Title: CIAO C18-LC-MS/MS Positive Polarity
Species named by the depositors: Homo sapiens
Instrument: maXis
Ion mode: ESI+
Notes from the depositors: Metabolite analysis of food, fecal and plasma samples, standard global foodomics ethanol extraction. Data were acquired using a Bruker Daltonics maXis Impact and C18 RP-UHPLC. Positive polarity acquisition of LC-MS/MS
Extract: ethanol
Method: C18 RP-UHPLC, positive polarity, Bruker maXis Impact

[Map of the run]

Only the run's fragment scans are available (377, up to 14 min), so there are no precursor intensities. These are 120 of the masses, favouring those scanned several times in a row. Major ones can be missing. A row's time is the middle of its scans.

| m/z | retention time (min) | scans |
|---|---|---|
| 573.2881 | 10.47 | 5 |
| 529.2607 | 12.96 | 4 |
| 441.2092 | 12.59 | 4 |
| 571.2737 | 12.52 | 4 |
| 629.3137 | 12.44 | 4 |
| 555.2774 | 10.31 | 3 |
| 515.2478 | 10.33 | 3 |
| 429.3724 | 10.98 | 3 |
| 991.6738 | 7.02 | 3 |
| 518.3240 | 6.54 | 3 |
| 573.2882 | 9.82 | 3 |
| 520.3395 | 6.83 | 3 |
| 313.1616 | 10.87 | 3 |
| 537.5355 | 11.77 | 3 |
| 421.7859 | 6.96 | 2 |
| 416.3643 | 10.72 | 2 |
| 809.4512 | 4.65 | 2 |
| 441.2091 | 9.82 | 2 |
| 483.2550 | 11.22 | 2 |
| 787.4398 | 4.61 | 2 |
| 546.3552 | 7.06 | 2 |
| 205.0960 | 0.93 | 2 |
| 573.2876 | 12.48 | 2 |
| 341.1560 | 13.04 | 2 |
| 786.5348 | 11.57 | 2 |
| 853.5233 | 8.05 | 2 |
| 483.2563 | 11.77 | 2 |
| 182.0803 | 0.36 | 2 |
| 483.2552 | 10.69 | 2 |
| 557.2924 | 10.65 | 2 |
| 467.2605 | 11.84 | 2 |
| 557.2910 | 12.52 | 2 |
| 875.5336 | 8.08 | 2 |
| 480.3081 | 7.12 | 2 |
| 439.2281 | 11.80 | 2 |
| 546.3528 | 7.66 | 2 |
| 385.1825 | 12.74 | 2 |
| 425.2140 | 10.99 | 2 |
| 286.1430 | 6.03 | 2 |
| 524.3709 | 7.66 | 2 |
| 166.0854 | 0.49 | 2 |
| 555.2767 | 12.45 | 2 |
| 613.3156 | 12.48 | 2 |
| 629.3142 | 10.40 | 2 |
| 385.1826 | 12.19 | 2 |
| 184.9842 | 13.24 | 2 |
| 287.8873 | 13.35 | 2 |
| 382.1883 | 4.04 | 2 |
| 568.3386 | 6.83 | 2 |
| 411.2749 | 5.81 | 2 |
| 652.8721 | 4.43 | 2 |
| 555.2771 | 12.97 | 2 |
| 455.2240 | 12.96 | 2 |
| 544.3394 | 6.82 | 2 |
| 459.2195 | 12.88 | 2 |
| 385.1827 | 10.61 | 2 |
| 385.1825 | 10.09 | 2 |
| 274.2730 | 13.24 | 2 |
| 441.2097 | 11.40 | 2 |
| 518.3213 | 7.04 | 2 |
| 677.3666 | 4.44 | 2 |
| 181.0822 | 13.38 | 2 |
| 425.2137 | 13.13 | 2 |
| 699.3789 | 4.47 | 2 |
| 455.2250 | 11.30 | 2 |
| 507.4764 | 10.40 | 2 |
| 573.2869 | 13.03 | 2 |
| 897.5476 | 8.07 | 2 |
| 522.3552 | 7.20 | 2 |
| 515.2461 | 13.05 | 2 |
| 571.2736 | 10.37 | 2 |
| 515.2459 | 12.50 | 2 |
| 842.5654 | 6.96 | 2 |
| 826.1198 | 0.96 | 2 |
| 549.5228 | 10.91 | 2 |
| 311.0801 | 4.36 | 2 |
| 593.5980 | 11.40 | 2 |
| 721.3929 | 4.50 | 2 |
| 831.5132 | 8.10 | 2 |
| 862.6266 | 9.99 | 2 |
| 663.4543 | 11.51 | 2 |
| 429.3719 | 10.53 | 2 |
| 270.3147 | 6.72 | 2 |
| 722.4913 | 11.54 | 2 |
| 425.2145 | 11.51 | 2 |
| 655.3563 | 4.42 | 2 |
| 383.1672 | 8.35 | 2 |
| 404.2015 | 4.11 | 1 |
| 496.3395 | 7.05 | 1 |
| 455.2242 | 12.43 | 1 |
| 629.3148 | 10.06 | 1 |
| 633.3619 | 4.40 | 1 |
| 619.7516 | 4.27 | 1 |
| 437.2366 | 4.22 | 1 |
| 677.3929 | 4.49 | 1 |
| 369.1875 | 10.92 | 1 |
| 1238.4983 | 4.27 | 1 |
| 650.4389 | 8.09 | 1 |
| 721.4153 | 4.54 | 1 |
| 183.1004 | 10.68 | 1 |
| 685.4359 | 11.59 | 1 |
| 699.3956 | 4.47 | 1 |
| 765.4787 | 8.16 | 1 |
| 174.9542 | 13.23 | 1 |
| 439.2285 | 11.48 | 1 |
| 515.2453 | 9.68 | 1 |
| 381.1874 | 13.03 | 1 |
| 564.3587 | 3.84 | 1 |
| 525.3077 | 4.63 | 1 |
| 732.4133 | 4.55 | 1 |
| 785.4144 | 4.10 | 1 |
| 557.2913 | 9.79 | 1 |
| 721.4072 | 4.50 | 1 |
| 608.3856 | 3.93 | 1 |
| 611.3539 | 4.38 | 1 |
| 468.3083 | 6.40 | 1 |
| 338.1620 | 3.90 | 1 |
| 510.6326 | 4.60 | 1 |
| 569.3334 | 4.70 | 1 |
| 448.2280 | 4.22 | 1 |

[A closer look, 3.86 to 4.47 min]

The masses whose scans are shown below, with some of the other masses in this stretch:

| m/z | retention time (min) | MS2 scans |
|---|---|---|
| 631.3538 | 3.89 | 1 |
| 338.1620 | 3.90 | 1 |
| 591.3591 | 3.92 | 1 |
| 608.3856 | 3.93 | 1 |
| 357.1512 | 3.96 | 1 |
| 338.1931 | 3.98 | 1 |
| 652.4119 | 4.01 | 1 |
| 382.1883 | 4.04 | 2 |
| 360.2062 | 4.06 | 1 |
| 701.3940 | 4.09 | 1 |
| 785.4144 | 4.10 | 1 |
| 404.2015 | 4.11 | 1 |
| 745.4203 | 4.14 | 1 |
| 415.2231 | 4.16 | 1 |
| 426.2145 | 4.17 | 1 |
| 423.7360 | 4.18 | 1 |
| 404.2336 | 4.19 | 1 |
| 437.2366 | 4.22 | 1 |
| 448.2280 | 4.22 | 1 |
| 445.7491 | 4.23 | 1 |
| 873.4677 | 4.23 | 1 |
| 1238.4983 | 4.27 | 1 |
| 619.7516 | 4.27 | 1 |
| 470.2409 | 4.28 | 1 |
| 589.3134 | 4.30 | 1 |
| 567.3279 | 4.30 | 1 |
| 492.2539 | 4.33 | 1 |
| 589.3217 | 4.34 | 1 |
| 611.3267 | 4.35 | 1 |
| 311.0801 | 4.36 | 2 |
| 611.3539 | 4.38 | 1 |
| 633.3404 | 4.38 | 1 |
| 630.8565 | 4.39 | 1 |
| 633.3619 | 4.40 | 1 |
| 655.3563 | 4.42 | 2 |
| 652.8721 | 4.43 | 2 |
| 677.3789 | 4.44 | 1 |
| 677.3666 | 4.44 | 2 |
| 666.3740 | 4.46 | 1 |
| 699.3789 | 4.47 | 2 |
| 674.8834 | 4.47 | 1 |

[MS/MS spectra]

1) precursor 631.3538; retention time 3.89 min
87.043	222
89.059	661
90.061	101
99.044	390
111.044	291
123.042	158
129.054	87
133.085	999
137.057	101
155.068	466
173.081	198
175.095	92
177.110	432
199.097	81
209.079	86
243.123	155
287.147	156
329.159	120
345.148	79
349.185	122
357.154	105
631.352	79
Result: Likely formula C28H54O15 ([M+H]+, ion C28H55O15+).
Annotated peaks:
87.043 = C4H7O2+
89.059 = C4H9O2+
99.044 = C5H7O2+
111.044 = C6H7O2+
129.054 = C6H9O3+
133.085 = C6H13O3+
155.068 = C8H11O3+
173.081 = C8H13O4+
175.095 = C8H15O4+
177.110 = C8H17O4+
199.097 = C10H15O4+
243.123 = C12H19O5+
287.147 = C14H23O6+
329.159 = C16H25O7+
345.148 = C23H21O3+
349.185 = C16H29O8+
631.352 = precursor
Possible structures for C28H54O15 [M+H]+ (probability):
OCCOCCOCCOCCOCCOCCOC1COC2C(OCCOCCOCCOCCOCCO)COC12 (in silico) (0.05)
O=C(O)CCCCC(=O)OCCOCCOCCOCCOCCOCCOCCOCCOCCOCCOCCO (0.04)
O=C(CCCCC(=O)OCCOCCOCCOCCOCCOCCO)OCCOCCOCCOCCOCCO (in silico) (0.03)
other (0.88)

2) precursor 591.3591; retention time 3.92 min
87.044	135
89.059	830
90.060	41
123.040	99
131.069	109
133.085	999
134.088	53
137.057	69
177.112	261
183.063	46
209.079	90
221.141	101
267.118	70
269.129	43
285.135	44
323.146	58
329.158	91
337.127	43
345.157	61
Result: C26H54O14, [M+H]+: HO-PEG13-OH or an isomer (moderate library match). OCCOCCOCCOCCOCCOCCOCCOCCOCCOCCOCCOCCOCCO.
Annotated peaks:
87.044 = C4H7O2+
89.059 = C4H9O2+
131.069 = C6H11O3+
133.085 = C6H13O3+
177.112 = C8H17O4+

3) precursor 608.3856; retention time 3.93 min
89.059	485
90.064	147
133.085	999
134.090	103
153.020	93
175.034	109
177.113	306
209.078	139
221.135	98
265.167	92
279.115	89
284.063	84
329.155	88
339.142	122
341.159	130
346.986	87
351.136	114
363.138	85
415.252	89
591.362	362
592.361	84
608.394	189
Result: Comes out with scan 2, and together they fit one molecule, C26H54O14, as [M+H]+ there and [M+NH4]+ here. So this ion is probably C26H58NO14+.
Annotated peaks:
89.059 = C4H9O2+
133.085 = C6H13O3+
221.135 = C10H21O5+
329.155 = C16H25O7+
415.252 = C18H39O10+ (loss of C8H19NO4)

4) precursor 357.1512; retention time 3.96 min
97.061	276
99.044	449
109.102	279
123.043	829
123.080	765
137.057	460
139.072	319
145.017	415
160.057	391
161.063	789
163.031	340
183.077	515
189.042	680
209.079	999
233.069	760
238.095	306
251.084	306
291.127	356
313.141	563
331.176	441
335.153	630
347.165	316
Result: Low-mass fragments fit 109.102 C8H13+, 99.044 C5H7O2+. No formula scored well. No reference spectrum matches.

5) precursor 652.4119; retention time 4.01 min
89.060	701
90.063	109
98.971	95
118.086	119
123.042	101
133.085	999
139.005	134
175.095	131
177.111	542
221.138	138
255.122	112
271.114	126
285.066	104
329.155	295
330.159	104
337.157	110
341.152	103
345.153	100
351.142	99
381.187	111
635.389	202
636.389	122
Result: Likely HO-PEG14-OH, OCCOCCOCCOCCOCCOCCOCCOCCOCCOCCOCCOCCOCCOCCO (C28H58O15, [M+NH4]+).
Annotated peaks:
89.060 = C4H9O2+
133.085 = C6H13O3+
175.095 = C8H15O4+
177.111 = C8H17O4+
221.138 = C10H21O5+
271.114 = C13H19O6+
329.155 = C16H25O7+
345.153 = C16H25O8+
351.142 = C18H23O7+
Possible structures for C28H58O15 [M+NH4]+ (probability):
HO-PEG14-OH, OCCOCCOCCOCCOCCOCCOCCOCCOCCOCCOCCOCCOCCOCCO (0.78)
other (0.22)

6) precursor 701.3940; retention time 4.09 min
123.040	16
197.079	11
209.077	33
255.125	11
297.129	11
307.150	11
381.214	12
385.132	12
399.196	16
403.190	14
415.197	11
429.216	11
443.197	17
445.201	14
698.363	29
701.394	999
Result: Best ion formula, uncertain: C30H62NaO16+. Another ion of the same compound would help confirm this.

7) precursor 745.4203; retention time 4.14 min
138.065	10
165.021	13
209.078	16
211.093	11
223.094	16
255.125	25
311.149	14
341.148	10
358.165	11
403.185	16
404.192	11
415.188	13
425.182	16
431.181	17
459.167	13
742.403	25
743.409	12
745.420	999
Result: Best ion formula, uncertain: C32H66NaO17+. Another ion of the same compound would help confirm this.
Annotated peaks:
311.149 = C16H23O6+
459.167 = C15H32NaO14+
745.420 = precursor

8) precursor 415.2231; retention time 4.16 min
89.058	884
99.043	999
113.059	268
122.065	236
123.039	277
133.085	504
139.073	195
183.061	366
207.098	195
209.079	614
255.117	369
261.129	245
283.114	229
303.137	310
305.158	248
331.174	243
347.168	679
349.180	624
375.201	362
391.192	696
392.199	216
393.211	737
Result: Best ion formula, uncertain: C23H31N2O5+. Another ion of the same compound would help confirm this.
Annotated peaks:
99.043 = C5H7O2+
113.059 = C6H9O2+
303.137 = C21H19O2+

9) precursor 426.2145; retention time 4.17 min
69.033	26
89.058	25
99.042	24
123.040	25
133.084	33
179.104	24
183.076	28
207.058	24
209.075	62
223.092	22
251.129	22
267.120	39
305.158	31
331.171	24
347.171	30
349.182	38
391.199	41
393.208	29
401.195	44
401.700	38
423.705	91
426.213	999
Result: Low-mass fragments fit 89.058 C4H9O2+. Commonly read as 89.058 (polyethylene glycol unit), though other structures fit. No formula scored well. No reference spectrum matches.

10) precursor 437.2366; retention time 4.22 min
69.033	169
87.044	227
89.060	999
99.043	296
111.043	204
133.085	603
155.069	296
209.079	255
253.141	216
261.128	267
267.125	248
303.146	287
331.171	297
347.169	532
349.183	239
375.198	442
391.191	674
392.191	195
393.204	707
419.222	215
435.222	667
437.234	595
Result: Losses from the precursor: H2O to 419.222, C2H6O to 391.191. Low-mass fragments fit 89.060 C4H9O2+, 87.044 C4H7O2+. Commonly read as 89.060 (polyethylene glycol unit), though other structures fit. No formula scored well. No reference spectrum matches.

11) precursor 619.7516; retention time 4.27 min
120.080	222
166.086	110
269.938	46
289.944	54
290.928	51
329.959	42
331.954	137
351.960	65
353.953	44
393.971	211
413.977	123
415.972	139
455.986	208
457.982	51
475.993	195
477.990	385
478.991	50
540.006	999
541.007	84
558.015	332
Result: Likely inorganic or metal-containing ion.

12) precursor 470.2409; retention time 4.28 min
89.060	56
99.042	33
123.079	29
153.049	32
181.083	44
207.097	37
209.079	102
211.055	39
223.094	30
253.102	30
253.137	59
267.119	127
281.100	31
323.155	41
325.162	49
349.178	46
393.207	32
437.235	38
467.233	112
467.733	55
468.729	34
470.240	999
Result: Low-mass fragments fit 89.060 C4H9O2+. Commonly read as 89.060 (polyethylene glycol unit), though other structures fit. No formula scored well. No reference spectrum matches.

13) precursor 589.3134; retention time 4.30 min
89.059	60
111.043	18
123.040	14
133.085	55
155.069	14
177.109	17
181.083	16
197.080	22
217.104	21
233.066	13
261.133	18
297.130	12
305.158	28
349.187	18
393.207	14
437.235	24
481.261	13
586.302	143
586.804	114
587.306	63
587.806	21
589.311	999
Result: Low-mass fragments fit 89.059 C4H9O2+. Commonly read as 89.059 (polyethylene glycol unit), though other structures fit. No formula scored well. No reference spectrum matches.

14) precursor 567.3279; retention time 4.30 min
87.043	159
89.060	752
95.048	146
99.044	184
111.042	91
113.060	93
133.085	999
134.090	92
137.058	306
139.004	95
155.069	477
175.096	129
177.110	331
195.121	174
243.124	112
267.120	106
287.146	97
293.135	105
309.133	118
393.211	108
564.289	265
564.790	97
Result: Low-mass fragments fit 113.060 C6H9O2+, 89.060 C4H9O2+, 87.043 C4H7O2+. Commonly read as 89.060 (polyethylene glycol unit), though other structures fit. No formula scored well. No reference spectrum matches.

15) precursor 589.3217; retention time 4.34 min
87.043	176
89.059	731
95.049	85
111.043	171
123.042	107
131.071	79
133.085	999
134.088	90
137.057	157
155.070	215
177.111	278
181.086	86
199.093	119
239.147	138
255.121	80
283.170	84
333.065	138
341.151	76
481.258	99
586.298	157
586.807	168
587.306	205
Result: Low-mass fragments fit 89.059 C4H9O2+, 87.043 C4H7O2+. Commonly read as 89.059 (polyethylene glycol unit), though other structures fit. No formula scored well. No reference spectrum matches.

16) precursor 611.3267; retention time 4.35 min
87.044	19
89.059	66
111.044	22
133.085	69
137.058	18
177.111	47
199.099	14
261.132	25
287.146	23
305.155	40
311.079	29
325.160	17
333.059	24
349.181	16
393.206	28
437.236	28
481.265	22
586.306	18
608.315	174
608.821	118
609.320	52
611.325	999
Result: Low-mass fragments fit 89.059 C4H9O2+, 87.044 C4H7O2+. Commonly read as 89.059 (polyethylene glycol unit), though other structures fit. No formula scored well. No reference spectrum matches.

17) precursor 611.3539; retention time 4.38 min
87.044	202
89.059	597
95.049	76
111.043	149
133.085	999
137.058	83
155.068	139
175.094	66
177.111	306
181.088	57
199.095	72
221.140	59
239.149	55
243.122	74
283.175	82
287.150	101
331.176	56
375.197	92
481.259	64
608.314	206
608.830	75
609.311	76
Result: Low-mass fragments fit 89.059 C4H9O2+, 87.044 C4H7O2+. Commonly read as 89.059 (polyethylene glycol unit), though other structures fit. No formula scored well. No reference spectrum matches.

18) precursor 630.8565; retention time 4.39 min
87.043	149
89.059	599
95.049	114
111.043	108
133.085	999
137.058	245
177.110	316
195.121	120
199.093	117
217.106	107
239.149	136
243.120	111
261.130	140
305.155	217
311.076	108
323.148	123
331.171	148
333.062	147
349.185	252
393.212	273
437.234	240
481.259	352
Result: Low-mass fragments fit 89.059 C4H9O2+, 87.043 C4H7O2+. Commonly read as 89.059 (polyethylene glycol unit), though other structures fit. No formula scored well. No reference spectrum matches.

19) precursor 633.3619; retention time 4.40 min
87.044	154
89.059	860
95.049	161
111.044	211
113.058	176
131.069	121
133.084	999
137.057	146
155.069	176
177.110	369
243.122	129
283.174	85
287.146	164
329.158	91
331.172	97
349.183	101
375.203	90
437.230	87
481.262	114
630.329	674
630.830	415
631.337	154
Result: Low-mass fragments fit 89.059 C4H9O2+, 87.044 C4H7O2+. Commonly read as 89.059 (polyethylene glycol unit), though other structures fit. No formula scored well. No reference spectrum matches.

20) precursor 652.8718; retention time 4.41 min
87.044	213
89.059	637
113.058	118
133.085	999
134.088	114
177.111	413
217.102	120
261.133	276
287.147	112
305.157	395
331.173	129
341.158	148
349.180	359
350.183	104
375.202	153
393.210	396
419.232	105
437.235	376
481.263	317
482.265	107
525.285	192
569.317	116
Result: Low-mass fragments fit 89.059 C4H9O2+, 87.044 C4H7O2+. Commonly read as 89.059 (polyethylene glycol unit), though other structures fit. No formula scored well. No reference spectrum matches.

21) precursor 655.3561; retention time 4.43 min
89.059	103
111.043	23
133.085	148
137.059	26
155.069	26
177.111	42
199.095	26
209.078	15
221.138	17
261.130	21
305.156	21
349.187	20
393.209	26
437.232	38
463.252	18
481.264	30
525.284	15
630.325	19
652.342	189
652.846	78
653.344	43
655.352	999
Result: Low-mass fragments fit 89.059 C4H9O2+. Commonly read as 89.059 (polyethylene glycol unit), though other structures fit. No formula scored well. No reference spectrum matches.

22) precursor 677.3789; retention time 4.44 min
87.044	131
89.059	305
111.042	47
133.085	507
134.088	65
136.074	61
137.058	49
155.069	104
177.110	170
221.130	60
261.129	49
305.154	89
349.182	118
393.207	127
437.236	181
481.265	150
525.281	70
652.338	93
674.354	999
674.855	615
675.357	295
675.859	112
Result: Low-mass fragments fit 89.059 C4H9O2+, 87.044 C4H7O2+. Commonly read as 89.059 (polyethylene glycol unit), though other structures fit. No formula scored well. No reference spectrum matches.

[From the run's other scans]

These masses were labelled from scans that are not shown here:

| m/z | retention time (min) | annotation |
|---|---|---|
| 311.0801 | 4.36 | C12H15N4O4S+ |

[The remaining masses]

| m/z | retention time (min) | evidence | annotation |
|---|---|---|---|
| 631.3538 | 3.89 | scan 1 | probably C28H54O15 [M+H]+ |
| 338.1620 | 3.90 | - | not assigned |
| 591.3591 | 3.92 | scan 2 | tentatively HO-PEG13-OH or an isomer, C26H54O14 [M+H]+, usually a lab contaminant |
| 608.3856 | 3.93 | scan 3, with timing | probably [M+NH4]+ of the molecule that gives 591.3591 (tentatively HO-PEG13-OH or an isomer), usually a lab contaminant |
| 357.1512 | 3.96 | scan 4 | not assigned |
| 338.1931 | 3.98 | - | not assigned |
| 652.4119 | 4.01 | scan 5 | likely HO-PEG14-OH, C28H58O15 [M+NH4]+, usually a lab contaminant |
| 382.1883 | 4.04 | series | probably a PEG-type polymer or detergent, one of a series 44.026 Da apart in neutral mass |
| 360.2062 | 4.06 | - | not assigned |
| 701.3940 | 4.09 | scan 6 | tentatively C30H62NaO16+ |
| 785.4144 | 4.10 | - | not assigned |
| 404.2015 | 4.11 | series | probably a PEG-type polymer or detergent, one of a series 44.026 Da apart in neutral mass |
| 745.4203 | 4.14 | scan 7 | tentatively C32H66NaO17+ |
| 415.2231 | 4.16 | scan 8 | tentatively C23H31N2O5+ |
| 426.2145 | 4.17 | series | probably a PEG-type polymer or detergent, one of a series 44.026 Da apart in neutral mass |
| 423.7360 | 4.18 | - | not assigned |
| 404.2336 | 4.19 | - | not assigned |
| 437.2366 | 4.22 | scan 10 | not assigned |
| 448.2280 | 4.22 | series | probably a PEG-type polymer or detergent, one of a series 44.026 Da apart in neutral mass |
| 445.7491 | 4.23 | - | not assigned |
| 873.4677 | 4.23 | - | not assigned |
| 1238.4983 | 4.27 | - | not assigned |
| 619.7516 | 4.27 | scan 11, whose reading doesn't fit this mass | not assigned |
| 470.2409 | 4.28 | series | probably a PEG-type polymer or detergent, one of a series 44.026 Da apart in neutral mass |
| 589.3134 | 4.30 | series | probably a PEG-type polymer or detergent, one of a series 44.026 Da apart in neutral mass |
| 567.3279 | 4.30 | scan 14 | not assigned |
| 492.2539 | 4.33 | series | probably a PEG-type polymer or detergent, one of a series 44.026 Da apart in neutral mass |
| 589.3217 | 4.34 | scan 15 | not assigned |
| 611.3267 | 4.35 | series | probably a PEG-type polymer or detergent, one of a series 44.026 Da apart in neutral mass |
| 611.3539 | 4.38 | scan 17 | not assigned |
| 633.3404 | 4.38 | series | probably a PEG-type polymer or detergent, one of a series 44.026 Da apart in neutral mass |
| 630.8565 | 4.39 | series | probably a PEG-type polymer or detergent, one of a series 44.026 Da apart in neutral mass |
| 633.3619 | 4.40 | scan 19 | not assigned |
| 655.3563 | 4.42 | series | probably a PEG-type polymer or detergent, one of a series 44.026 Da apart in neutral mass |
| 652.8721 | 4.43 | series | probably a PEG-type polymer or detergent, one of a series 44.026 Da apart in neutral mass |
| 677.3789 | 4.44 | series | probably a PEG-type polymer or detergent, one of a series 44.026 Da apart in neutral mass |
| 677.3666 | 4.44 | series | probably a PEG-type polymer or detergent, one of a series 44.026 Da apart in neutral mass |
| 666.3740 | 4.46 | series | probably a PEG-type polymer or detergent, one of a series 44.026 Da apart in neutral mass |
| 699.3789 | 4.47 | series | probably a PEG-type polymer or detergent, one of a series 44.026 Da apart in neutral mass |
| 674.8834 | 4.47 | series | probably a PEG-type polymer or detergent, one of a series 44.026 Da apart in neutral mass |

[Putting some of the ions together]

- At 3.92 min, 2 masses probably come from one molecule, tentatively HO-PEG13-OH or an isomer (C26H54O14), usually a lab contaminant: 591.3591 [M+H]+ and 608.3856 [M+NH4]+.